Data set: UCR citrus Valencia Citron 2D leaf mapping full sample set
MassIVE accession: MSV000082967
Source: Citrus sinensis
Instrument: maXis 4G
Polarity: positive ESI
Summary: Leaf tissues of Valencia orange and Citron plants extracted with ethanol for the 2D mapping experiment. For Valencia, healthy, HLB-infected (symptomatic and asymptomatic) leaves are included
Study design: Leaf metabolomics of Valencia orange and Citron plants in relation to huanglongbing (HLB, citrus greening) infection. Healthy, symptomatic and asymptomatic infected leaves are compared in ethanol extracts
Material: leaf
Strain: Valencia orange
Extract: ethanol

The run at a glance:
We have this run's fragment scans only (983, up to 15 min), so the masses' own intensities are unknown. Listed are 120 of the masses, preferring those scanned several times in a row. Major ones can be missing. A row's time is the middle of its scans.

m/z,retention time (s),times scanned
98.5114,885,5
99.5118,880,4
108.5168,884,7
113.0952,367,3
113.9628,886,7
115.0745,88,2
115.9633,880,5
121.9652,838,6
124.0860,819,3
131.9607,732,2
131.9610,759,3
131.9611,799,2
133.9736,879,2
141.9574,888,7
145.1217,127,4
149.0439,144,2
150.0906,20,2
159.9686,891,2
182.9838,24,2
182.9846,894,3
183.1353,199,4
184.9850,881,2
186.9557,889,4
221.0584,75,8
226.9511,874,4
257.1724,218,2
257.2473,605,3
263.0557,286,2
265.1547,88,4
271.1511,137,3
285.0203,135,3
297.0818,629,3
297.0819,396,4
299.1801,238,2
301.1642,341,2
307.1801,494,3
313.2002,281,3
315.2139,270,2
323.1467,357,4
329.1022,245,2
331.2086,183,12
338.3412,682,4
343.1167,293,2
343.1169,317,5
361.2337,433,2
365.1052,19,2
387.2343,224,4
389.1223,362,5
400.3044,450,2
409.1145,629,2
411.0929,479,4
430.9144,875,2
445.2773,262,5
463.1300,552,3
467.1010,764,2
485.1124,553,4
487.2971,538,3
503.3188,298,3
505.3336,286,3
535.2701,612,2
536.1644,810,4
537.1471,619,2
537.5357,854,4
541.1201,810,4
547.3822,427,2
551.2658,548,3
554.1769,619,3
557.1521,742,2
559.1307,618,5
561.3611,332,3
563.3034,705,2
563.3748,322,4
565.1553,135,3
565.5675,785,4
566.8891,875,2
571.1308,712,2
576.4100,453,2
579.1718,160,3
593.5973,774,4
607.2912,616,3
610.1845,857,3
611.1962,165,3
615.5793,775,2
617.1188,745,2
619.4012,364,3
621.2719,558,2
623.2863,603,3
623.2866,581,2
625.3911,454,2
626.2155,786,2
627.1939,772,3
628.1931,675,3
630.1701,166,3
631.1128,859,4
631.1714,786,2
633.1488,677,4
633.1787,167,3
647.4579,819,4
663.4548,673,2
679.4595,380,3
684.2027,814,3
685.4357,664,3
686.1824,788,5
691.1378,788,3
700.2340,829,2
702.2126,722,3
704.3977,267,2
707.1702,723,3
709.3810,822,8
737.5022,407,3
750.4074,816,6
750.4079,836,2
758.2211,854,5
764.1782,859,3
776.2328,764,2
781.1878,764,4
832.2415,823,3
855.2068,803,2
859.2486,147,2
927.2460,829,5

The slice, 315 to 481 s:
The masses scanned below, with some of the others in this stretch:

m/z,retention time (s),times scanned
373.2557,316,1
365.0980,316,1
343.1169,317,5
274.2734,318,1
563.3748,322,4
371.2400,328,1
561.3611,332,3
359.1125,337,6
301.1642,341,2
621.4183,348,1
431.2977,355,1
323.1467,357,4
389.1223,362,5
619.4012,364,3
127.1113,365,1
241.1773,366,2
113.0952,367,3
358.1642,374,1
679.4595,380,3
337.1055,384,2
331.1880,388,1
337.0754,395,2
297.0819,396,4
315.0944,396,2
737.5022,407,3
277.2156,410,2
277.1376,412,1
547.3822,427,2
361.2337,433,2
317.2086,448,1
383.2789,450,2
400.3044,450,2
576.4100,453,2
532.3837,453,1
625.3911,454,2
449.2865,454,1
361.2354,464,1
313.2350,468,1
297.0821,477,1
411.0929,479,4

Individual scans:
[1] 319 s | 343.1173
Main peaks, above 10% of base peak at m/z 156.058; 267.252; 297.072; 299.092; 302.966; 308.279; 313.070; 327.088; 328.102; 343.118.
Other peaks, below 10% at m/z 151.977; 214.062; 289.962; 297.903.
Ion C19H19O6+, likely [M+H]+ of C19H18O6; structure open.

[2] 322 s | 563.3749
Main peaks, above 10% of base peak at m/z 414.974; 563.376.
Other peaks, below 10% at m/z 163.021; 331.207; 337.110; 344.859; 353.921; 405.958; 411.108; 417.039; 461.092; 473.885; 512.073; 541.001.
Best ion formula, uncertain: C27H56NaO10+. This ion alone may not settle the call.

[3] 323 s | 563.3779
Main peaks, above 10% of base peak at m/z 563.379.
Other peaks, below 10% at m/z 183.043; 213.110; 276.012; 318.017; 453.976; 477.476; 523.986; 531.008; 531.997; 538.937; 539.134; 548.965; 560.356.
Best ion formula, uncertain: C27H56NaO10+. This ion alone may not settle the call.

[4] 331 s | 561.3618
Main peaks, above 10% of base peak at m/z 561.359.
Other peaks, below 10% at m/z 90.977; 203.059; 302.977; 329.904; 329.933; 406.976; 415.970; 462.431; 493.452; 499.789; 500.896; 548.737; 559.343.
Best ion formula, uncertain: C27H54NaO10+. This ion alone may not settle the call.

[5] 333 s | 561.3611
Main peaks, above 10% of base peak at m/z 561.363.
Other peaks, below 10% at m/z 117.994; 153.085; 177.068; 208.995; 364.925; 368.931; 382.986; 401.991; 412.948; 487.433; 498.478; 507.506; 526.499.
Best ion formula, uncertain: C27H54NaO10+. This ion alone may not settle the call.

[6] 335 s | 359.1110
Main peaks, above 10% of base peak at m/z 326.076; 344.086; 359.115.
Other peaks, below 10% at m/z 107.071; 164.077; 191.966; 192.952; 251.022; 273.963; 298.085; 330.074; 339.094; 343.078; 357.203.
Ion formula C19H19O7+; adduct and structure open. A better scan would help confirm this.

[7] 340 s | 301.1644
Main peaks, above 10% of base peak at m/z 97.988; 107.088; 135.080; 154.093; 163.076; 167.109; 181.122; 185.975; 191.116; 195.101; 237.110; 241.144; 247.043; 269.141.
Ion C15H25O6+, likely [M+H]+ of C15H24O6; structure open. A better scan would help confirm this. (p = 0.91).
Fragment ions: 135.080 C9H11O+; 163.076 C10H11O2+; 181.122 C11H17O2+; 195.101 C11H15O3+; 237.110 C13H17O4+; 241.144 C13H21O4+ loss of C2H4O2

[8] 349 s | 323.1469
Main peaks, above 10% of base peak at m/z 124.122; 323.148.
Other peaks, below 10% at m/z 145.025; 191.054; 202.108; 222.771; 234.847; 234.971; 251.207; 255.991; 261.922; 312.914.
Ion formula C15H24NaO6+; adduct and structure open. This ion alone may not settle the call.

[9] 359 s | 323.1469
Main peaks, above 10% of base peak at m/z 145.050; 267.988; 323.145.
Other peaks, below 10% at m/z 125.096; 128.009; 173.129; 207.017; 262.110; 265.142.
Best ion formula, uncertain: C15H24NaO6+. This ion alone may not settle the call. (p = 0.69).
Fragment ions: 125.096 C8H13O+; 145.050 C6H9O4+; 323.145 C15H24NaO6+ precursor

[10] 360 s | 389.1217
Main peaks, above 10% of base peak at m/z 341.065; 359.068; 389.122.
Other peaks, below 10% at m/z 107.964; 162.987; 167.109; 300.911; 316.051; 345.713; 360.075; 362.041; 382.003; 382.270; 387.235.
Ion formula C20H21O8+; adduct and structure open. A better scan would help confirm this.

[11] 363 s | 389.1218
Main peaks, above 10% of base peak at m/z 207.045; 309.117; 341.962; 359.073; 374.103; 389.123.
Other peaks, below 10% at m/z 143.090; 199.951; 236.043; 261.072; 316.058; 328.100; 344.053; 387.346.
Ion formula C20H21O8+; adduct and structure open. A better scan would help confirm this.

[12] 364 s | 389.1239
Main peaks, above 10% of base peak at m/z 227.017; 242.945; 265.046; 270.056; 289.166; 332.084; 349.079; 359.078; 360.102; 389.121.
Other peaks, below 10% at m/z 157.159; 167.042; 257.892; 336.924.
Ion formula C20H21O8+; adduct and structure open. A better scan would help confirm this.

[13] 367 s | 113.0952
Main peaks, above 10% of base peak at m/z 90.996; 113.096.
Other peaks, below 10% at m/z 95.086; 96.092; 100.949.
Best ion formula, uncertain: C7H13O+.

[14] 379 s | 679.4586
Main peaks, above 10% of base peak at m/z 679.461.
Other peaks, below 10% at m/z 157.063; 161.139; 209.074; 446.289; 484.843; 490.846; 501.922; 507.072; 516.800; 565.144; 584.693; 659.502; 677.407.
Ion formula C33H68NaO12+; adduct and structure open. This ion alone may not settle the call.

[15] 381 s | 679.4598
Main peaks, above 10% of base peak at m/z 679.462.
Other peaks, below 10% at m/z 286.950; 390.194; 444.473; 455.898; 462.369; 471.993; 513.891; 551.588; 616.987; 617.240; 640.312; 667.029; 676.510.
Best ion formula, uncertain: C33H68NaO12+. This ion alone may not settle the call.

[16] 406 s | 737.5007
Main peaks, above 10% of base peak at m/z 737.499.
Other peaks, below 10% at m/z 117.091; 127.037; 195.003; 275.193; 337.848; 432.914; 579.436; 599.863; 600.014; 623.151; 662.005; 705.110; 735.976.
Best ion formula, uncertain: C36H74NaO13+. This ion alone may not settle the call.

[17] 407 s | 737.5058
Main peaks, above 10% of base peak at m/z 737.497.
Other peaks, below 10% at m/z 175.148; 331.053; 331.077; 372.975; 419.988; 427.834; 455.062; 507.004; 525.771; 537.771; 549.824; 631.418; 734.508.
Best ion formula, uncertain: C36H74NaO13+. This ion alone may not settle the call.

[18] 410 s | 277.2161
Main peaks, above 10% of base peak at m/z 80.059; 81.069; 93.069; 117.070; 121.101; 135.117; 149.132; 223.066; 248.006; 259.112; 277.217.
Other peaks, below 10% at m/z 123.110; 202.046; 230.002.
Ion formula C18H29O2+; adduct and structure open.

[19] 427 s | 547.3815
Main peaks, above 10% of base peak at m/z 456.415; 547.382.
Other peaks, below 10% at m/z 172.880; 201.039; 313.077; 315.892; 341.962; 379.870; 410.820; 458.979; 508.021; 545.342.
Best ion formula, uncertain: C27H56NaO9+. This ion alone may not settle the call.

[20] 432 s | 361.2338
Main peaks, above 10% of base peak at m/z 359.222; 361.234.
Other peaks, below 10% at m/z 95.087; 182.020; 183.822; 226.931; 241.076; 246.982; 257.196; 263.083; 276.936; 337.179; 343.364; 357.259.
Best ion formula, uncertain: C20H34NaO4+. A better scan would help confirm this.

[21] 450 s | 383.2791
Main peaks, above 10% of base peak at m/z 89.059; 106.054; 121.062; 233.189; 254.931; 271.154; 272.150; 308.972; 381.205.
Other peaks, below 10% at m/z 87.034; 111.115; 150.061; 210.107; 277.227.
Ion C22H39O5+, likely [M+H]+ of C22H38O5; structure open. (p = 0.81).
Fragment ions: 111.115 C8H15+; 233.189 C16H25O+; 271.154 C14H23O5+

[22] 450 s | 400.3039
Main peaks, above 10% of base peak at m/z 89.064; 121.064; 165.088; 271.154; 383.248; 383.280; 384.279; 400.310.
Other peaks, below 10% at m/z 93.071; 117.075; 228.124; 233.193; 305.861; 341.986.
Appears at about the same time as scan 21, and the two masses fit one molecule, C22H38O5, as [M+H]+ there and [M+NH4]+ here. Tentatively Triton X-45(n=4), CC(C)(C)CC(C)(C)c1ccc(OCCOCCOCCOCCO)cc1 (C22H38O5, [M+NH4]+). A better scan would help confirm this. (p = 0.65).
Chance of each structure for C22H38O5 [M+NH4]+: Triton X-45(n=4), CC(C)(C)CC(C)(C)c1ccc(OCCOCCOCCOCCO)cc1 (65%); none of these (35%)
Fragment ions: 121.064 C8H9O+; 228.124 C11H18NO4+; 271.154 C14H23O5+; 383.280 C22H39O5+ loss of NH3

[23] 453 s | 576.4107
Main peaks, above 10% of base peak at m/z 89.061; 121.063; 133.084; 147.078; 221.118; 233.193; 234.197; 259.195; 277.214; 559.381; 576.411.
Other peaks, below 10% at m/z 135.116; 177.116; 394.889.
[M+NH4]+ of C30H54O9, probably Anapoe-X-114, CC(C)(C)CC(C)(C)c1ccc(OCCOCCOCCOCCOCCOCCOCCOCCO)cc1. A better scan would help confirm this. (p = 0.70).
Chance of each structure for C30H54O9 [M+NH4]+: Anapoe-X-114, CC(C)(C)CC(C)(C)c1ccc(OCCOCCOCCOCCOCCOCCOCCOCCO)cc1 (70%); CCCCCCCCc1ccc(OCCOCCOCCOCCOCCOCCOCCOCCO)cc1 (3%); none of these (27%)
Fragment ions: 121.063 C8H9O+; 133.084 C6H13O3+ (piece *CCOCCOCCO); 135.116 C10H15+; 221.118 C13H17O3+; 277.214 C18H29O2+ (piece *CCOCCOc1ccc(C(C)(C)CC(C)(C)C)cc1); 559.381 C30H55O9+ loss of NH3; 576.411 C30H58NO9+ precursor

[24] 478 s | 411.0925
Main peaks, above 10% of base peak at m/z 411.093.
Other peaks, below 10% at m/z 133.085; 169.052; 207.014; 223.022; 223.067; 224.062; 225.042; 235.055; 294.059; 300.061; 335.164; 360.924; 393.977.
Best ion formula, uncertain: C22H16N2NaO5+. A better scan would help confirm this. (p = 0.67).
Fragment ions: 300.061 C17H11NNaO3+; 411.093 C22H16N2NaO5+ precursor

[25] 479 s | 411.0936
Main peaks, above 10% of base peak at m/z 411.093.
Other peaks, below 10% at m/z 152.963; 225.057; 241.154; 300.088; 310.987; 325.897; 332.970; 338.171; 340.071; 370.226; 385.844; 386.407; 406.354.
Best ion formula, uncertain: C22H16N2NaO5+. A better scan would help confirm this.

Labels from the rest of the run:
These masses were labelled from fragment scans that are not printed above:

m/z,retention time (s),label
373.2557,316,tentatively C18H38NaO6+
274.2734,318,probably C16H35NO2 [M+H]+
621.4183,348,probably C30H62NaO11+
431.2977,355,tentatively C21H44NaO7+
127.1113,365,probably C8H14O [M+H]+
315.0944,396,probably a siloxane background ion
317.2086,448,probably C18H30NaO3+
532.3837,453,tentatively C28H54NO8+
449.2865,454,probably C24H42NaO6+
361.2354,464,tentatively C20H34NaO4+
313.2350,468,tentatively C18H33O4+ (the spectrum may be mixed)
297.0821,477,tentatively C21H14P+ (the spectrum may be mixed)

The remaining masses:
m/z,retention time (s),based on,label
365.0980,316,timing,probably [M+Na]+ of the molecule that gives 343.1169 (C19H18O6)
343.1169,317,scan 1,probably C19H18O6 [M+H]+
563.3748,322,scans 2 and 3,tentatively C27H56NaO10+
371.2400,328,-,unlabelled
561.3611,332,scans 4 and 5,tentatively C27H54NaO10+
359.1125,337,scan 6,probably C19H19O7+
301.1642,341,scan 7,probably C15H24O6 [M+H]+
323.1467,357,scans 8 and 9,probably C15H24NaO6+
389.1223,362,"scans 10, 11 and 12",probably C20H21O8+
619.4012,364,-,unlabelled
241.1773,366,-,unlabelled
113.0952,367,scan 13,tentatively C7H13O+
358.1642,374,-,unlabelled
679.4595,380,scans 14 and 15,probably C33H68NaO12+
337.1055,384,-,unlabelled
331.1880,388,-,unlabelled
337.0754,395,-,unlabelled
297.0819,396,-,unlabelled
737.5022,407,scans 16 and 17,tentatively C36H74NaO13+
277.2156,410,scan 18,probably C18H29O2+
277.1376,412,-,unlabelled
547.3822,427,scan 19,tentatively C27H56NaO9+
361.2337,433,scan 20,tentatively C20H34NaO4+
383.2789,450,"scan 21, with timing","probably [M+H]+ of the molecule that gives 400.3044 (tentatively Triton X-45(n=4)), usually a lab contaminant"
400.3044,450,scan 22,"tentatively Triton X-45(n=4), C22H38O5 [M+NH4]+, usually a lab contaminant"
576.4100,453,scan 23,"likely Anapoe-X-114, C30H54O9 [M+NH4]+, usually a lab contaminant"
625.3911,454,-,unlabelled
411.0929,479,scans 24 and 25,tentatively C22H16N2NaO5+

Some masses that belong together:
- At 317 s, 2 masses probably come from one molecule, C19H18O6: 343.1169 [M+H]+ and 365.0980 [M+Na]+.
- At 450 s, 2 masses probably come from one molecule, tentatively Triton X-45(n=4) (C22H38O5), usually a lab contaminant: 400.3044 [M+NH4]+ and 383.2789 [M+H]+.